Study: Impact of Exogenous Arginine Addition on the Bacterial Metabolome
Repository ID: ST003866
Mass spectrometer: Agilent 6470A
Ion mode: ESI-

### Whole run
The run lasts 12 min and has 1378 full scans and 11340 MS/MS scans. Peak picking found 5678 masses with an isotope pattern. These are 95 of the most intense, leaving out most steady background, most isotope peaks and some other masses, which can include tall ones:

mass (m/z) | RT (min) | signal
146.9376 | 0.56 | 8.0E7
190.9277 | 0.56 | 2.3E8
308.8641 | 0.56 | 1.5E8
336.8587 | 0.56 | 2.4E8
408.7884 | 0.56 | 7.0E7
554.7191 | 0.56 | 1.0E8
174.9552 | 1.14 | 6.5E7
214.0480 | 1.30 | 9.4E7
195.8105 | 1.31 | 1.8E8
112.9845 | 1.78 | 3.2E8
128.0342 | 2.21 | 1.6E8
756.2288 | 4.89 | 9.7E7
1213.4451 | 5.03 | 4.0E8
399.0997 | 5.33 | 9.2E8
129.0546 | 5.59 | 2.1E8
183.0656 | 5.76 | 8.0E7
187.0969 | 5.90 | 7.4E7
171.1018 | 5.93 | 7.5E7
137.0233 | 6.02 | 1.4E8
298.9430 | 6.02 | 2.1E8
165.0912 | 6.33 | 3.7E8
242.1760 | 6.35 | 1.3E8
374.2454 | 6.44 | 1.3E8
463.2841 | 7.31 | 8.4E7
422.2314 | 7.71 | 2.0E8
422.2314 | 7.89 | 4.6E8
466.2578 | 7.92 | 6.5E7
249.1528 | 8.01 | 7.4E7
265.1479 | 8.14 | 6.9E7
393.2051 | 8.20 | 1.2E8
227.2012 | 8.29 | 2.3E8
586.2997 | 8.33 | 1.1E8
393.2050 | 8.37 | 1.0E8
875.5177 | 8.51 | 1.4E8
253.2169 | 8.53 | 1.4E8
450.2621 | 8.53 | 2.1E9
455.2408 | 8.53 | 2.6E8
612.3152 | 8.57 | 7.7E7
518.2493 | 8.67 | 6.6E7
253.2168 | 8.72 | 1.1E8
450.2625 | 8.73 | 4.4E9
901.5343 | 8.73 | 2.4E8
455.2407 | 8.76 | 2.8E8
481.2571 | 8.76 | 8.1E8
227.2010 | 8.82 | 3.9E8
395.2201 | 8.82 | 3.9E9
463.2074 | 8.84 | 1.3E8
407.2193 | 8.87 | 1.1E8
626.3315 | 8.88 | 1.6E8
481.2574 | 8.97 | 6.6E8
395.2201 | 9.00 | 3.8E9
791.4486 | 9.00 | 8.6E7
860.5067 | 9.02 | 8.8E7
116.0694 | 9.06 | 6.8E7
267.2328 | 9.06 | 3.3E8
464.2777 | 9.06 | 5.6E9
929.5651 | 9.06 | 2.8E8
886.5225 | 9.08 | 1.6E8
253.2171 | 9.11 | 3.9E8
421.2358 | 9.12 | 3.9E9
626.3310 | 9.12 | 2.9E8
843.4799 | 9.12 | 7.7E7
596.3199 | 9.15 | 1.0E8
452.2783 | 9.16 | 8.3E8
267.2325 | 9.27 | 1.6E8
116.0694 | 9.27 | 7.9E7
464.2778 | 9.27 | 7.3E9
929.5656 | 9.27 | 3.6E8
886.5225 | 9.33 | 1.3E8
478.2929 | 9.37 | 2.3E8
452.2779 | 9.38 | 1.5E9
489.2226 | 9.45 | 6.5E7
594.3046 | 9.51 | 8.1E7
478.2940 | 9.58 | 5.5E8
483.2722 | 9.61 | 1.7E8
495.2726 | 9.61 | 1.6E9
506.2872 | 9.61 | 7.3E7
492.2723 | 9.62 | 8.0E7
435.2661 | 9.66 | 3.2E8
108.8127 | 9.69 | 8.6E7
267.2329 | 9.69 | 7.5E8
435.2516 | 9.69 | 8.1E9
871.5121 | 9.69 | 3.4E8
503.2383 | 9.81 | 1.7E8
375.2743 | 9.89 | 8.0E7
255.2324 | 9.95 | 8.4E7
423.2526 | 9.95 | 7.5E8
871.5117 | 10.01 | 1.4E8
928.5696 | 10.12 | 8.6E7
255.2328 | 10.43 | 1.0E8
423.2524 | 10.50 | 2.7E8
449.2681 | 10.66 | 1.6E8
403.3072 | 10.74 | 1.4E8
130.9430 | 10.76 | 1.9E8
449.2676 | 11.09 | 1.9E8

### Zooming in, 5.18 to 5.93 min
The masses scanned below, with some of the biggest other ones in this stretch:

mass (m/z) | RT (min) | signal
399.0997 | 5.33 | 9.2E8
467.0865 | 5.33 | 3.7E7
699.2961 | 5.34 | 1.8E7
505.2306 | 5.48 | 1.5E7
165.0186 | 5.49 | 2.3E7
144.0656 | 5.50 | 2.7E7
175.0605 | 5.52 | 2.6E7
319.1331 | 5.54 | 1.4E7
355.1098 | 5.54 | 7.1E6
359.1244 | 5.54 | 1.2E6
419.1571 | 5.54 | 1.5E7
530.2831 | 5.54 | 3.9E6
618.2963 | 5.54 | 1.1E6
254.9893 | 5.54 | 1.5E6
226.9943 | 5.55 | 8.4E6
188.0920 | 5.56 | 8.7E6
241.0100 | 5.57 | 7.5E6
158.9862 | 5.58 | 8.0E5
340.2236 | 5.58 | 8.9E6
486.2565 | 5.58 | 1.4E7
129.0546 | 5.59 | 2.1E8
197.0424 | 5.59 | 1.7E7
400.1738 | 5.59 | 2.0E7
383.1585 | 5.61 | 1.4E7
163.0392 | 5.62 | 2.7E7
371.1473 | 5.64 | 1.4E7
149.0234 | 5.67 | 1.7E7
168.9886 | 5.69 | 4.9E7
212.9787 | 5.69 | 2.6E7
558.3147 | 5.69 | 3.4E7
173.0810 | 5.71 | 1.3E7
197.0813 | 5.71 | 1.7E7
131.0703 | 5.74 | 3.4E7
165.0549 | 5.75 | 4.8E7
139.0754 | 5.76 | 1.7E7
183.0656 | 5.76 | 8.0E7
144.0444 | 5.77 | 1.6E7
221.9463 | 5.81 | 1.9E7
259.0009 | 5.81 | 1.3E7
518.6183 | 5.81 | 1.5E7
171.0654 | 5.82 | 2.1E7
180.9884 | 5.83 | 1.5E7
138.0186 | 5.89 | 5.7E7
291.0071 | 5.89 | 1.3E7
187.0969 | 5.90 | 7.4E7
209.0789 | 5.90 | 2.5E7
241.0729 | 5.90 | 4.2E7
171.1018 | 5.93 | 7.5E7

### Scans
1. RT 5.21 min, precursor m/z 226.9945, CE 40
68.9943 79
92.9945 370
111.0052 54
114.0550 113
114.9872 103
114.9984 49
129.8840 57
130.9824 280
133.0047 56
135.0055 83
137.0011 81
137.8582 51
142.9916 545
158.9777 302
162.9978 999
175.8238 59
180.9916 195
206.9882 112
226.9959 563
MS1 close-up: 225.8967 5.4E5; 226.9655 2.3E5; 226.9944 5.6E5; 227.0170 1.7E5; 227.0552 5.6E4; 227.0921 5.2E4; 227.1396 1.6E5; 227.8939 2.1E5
Unknown. The spectrum may be mixed.

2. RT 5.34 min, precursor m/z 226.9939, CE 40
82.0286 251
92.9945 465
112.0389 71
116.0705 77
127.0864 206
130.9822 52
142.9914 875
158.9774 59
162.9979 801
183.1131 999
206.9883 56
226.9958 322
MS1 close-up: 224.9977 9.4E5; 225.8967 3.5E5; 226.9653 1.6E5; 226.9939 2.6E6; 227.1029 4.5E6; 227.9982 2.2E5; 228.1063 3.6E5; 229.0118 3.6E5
Assigned ions: 162.9979 C4HF6-, 142.9914 C4F5-. The ion is C5H2F7O2-. Confidence 0.97. The spectrum may be mixed.

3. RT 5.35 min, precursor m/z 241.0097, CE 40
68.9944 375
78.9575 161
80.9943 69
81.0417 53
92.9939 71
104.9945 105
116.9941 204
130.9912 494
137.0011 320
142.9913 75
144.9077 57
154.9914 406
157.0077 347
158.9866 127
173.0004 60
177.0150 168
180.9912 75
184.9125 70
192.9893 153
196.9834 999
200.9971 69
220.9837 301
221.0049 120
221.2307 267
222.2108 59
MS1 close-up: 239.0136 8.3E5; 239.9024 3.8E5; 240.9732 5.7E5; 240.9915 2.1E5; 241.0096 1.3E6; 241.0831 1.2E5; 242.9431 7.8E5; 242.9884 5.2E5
Ion formula probably C6H4F7O2-. Confidence 0.85.

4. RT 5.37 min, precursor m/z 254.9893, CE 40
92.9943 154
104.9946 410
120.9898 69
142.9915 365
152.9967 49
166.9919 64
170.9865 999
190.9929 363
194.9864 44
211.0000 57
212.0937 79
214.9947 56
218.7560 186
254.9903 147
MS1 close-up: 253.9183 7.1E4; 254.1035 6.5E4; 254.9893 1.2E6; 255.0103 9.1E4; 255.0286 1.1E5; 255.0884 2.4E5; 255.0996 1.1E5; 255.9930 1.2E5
Ion formula probably C6H2F7O3-. Confidence 0.89.

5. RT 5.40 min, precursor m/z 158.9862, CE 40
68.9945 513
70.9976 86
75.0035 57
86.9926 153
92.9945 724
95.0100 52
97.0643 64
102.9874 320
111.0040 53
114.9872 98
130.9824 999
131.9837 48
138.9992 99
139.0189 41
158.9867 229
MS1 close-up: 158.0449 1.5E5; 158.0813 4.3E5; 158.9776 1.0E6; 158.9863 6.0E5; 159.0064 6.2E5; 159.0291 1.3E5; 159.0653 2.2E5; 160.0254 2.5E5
Ion formula probably C4F5O-. This ion alone may not settle the call. Some main peaks are unassigned, so the spectrum may be mixed. The spectrum may be mixed.

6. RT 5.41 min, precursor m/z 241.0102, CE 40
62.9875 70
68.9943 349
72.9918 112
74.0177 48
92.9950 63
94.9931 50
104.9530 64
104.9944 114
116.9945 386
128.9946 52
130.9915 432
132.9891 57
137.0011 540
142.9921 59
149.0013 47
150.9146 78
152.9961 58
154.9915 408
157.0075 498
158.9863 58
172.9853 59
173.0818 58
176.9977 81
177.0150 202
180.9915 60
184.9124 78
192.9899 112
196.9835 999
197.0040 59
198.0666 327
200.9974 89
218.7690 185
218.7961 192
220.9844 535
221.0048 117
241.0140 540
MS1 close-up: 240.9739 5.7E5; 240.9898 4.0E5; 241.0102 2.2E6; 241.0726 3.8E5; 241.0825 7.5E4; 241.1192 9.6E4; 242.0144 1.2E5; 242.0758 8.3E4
Ion formula probably C6H4F7O2-. Confidence 0.85.

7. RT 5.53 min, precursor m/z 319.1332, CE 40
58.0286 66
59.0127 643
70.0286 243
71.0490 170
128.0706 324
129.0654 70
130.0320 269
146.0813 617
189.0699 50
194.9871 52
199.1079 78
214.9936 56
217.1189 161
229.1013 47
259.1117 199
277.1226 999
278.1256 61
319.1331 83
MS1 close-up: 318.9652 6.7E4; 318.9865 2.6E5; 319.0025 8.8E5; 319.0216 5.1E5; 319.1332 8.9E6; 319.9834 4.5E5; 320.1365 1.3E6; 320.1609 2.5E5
The ion is C13H23N2O5S-. Confidence 1.00. Class: Carboxylic acids and derivatives.

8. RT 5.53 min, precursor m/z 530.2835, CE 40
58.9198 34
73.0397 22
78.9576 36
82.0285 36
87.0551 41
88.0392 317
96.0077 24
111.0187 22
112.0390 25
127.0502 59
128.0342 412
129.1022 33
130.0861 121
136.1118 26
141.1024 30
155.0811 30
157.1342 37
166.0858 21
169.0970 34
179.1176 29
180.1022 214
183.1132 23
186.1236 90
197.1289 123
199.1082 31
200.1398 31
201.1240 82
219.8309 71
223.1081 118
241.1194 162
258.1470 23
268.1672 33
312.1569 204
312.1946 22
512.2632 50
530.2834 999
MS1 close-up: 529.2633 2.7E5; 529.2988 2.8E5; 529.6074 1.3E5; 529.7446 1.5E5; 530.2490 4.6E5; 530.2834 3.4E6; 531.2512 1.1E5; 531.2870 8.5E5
Peaks explained: 241.1194 C11H17N2O4-, 197.1289 C10H17N2O2-, 180.1022 C10H14NO2-, 130.0861 C6H12NO2-, 128.0342 C5H6NO3-, 88.0392 C3H6NO2-. The ion is C23H40N5O9-. Confidence 0.91.

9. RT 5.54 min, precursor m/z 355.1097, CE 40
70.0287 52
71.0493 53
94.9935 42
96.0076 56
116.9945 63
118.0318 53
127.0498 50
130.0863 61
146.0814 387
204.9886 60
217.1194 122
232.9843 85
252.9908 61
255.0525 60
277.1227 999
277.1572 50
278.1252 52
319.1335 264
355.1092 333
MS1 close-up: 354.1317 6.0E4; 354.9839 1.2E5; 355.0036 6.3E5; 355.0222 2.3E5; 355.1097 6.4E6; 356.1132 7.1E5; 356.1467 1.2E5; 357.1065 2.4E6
Likely formula C13H24N2O5S ([M+Cl]-, ion C13H24ClN2O5S-). Confidence 0.93. Class: Carboxylic acids and derivatives. This ion alone may not settle the call.

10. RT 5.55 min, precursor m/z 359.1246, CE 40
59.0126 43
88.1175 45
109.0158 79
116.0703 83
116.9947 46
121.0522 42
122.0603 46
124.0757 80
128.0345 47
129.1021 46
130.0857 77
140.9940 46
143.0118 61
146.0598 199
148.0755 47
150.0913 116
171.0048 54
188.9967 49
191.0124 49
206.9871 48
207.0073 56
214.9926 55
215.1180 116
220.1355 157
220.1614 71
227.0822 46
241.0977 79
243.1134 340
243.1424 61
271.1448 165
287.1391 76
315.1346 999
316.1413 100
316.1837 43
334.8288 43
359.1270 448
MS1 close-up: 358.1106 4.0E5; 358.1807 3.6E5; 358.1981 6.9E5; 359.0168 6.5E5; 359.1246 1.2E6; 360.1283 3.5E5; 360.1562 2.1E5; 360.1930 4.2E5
Likely formula C18H20N2O6 ([M-H]-, ion C18H19N2O6-). Confidence 0.93. Class: Tetrapyrroles and derivatives.
Chance of each structure for C18H20N2O6 [M-H]-:
0.12 CC1=C(CCC(=O)O)C(=Cc2[nH]c(C=O)c(C)c2CCC(=O)O)NC1=O (in silico)
0.88 something else

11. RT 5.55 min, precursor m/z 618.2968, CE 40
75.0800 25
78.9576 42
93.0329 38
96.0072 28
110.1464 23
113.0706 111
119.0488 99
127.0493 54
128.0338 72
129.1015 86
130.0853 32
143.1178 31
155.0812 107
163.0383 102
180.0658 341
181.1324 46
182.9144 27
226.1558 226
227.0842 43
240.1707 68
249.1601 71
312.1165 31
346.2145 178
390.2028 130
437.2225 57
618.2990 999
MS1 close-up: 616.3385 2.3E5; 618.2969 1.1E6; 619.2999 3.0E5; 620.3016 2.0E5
No confident match or formula.

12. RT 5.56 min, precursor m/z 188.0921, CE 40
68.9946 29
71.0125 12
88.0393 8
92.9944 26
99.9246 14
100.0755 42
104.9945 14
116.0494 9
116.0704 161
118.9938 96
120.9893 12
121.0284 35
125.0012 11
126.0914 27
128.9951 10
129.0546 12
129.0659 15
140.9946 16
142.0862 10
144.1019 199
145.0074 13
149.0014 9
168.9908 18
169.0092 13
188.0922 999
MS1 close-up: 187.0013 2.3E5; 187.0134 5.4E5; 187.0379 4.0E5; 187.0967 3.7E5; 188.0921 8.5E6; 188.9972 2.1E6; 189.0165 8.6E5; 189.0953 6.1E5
Likely formula C8H15NO4 ([M-H]-, ion C8H14NO4-). Confidence 0.95. Class: Carboxylic acids and derivatives.
Chance of each structure for C8H15NO4 [M-H]-:
0.12 N-Lactoyl-valine (N-Lac-Val), CC(O)C(=O)NC(C(=O)O)C(C)C
0.88 something else

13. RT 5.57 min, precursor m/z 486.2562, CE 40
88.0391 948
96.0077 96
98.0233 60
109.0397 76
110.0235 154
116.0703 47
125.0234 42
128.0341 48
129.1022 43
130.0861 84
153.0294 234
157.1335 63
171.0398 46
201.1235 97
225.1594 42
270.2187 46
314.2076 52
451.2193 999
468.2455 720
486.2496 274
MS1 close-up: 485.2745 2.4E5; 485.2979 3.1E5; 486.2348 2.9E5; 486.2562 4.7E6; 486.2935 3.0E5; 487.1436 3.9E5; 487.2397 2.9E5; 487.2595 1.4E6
Likely formula C21H37N5O8 ([M-H]-, ion C21H36N5O8-). Confidence 0.98.

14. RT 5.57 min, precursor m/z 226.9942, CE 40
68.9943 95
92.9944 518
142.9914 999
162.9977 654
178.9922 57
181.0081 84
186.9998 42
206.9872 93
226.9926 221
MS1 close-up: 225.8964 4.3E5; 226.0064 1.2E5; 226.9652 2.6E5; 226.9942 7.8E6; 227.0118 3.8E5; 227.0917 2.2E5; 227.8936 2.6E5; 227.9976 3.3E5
The ion is C5H2F7O2-. Confidence 0.97.

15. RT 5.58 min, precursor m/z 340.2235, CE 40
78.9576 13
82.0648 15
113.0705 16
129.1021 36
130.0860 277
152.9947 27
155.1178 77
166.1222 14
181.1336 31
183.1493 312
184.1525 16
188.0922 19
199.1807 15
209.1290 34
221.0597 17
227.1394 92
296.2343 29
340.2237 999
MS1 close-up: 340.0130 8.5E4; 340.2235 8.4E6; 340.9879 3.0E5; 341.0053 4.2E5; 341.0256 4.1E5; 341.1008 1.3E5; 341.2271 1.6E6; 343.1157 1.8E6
Level 3: C17H31N3O4 | [M-H]- | diprotin A or isomer | CCC(C)C(N)C(=O)N1CCCC1C(=O)NC(C(=O)O)C(C)CC

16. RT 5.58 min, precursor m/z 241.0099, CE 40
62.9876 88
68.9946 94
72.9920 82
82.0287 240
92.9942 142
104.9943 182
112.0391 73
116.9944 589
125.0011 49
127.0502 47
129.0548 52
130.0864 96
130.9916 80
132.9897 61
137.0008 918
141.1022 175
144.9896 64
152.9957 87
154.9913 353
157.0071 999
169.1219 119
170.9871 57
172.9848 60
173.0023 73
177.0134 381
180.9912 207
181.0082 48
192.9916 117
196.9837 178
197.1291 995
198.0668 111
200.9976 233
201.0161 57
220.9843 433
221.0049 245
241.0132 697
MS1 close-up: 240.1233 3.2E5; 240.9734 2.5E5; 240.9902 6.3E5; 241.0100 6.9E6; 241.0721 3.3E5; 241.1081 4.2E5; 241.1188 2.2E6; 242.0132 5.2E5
The ion is C6H4F7O2-. Confidence 1.00.

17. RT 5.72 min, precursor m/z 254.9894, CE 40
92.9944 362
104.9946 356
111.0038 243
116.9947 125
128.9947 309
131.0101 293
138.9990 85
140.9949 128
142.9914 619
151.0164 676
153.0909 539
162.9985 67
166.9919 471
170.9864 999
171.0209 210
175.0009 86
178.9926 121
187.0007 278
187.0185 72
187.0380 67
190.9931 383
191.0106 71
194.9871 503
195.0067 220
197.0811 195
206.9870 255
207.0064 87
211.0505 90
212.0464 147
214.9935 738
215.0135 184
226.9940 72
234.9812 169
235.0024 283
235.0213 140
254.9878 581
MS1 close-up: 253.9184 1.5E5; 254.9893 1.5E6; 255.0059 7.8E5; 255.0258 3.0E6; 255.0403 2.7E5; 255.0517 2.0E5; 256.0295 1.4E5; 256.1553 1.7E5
Ion formula probably C6H2F7O3-. A better scan would help confirm this. Confidence 0.74. The spectrum may be mixed.

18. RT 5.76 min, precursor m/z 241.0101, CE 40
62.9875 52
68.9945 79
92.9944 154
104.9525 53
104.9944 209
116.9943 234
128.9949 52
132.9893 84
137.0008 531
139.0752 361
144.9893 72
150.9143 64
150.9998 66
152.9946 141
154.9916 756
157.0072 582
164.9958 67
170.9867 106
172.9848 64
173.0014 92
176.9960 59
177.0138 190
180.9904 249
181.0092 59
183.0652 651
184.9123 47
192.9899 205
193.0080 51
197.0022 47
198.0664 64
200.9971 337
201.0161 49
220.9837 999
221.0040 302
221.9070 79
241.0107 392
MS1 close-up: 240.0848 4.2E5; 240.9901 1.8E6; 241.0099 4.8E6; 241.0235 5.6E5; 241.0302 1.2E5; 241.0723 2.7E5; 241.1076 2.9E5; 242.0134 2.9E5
Losses from the precursor: HF to 221.0040. The ion is C6H4F7O2-. Confidence 0.97.

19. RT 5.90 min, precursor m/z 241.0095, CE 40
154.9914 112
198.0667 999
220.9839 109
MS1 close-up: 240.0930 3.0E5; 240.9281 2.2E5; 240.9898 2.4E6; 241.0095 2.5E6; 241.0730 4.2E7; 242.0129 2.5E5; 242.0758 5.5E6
The ion is C6H4F7O2-. A better scan would help confirm this. The spectrum may be mixed.

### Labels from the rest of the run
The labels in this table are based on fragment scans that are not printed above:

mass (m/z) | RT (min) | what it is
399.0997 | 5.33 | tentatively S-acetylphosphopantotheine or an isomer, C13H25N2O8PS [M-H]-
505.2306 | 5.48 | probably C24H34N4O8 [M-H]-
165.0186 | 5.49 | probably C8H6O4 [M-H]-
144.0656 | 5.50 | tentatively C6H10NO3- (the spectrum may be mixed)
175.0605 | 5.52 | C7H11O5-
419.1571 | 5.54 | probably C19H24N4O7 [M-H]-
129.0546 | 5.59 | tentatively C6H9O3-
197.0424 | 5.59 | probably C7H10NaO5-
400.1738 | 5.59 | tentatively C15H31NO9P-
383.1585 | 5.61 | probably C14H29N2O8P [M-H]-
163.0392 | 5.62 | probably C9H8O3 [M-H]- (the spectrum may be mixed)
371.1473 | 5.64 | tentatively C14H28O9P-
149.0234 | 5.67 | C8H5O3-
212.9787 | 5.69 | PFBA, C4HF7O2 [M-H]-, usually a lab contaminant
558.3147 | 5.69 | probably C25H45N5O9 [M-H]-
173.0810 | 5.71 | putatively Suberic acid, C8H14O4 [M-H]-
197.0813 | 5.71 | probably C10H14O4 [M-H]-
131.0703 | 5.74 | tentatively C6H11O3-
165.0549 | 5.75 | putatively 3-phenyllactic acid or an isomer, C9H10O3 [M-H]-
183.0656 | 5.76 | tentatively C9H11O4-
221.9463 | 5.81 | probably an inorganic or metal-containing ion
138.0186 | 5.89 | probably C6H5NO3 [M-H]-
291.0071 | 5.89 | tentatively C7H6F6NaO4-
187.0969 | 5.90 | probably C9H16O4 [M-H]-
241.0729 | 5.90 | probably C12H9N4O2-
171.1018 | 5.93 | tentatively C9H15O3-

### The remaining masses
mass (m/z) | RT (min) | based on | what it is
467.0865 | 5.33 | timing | probably [M-H+HCOONa]- of the molecule that gives 399.0997 (tentatively S-acetylphosphopantotheine or an isomer)
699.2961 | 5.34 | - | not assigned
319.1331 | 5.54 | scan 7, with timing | probably [M-H]- of the molecule that gives 355.1098 (C13H24N2O5S)
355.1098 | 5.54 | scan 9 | probably C13H24N2O5S [M+Cl]-
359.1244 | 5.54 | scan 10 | probably C18H20N2O6 [M-H]-
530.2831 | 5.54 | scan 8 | C23H40N5O9-
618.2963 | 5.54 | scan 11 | not assigned
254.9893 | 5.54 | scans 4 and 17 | tentatively C6H2F7O3-
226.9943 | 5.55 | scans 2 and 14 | C5H2F7O2- (the spectrum may be mixed)
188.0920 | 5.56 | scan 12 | probably C8H15NO4 [M-H]-
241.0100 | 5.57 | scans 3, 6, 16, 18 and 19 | tentatively C6H4F7O2-
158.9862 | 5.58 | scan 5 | tentatively C4F5O- (the spectrum may be mixed)
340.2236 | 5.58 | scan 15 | tentatively diprotin A or an isomer, C17H31N3O4 [M-H]-
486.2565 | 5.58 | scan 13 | probably C21H37N5O8 [M-H]-
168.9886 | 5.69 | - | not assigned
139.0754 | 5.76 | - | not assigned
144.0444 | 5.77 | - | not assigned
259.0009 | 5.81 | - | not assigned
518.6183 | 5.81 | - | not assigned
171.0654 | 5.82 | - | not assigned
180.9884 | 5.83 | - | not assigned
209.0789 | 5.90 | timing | probably [M+Na-2H]- of the molecule that gives 187.0969 (C9H16O4)

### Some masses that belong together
- At 5.33 min, 2 masses probably come from one molecule, tentatively S-acetylphosphopantotheine or an isomer (C13H25N2O8PS): 399.0997 [M-H]- and 467.0865 [M-H+HCOONa]-.
- At 5.54 min, 2 masses probably come from one molecule, C13H24N2O5S: 355.1098 [M+Cl]- and 319.1331 [M-H]-.
- At 5.90 min, 2 masses probably come from one molecule, C9H16O4: 187.0969 [M-H]- and 209.0789 [M+Na-2H]-.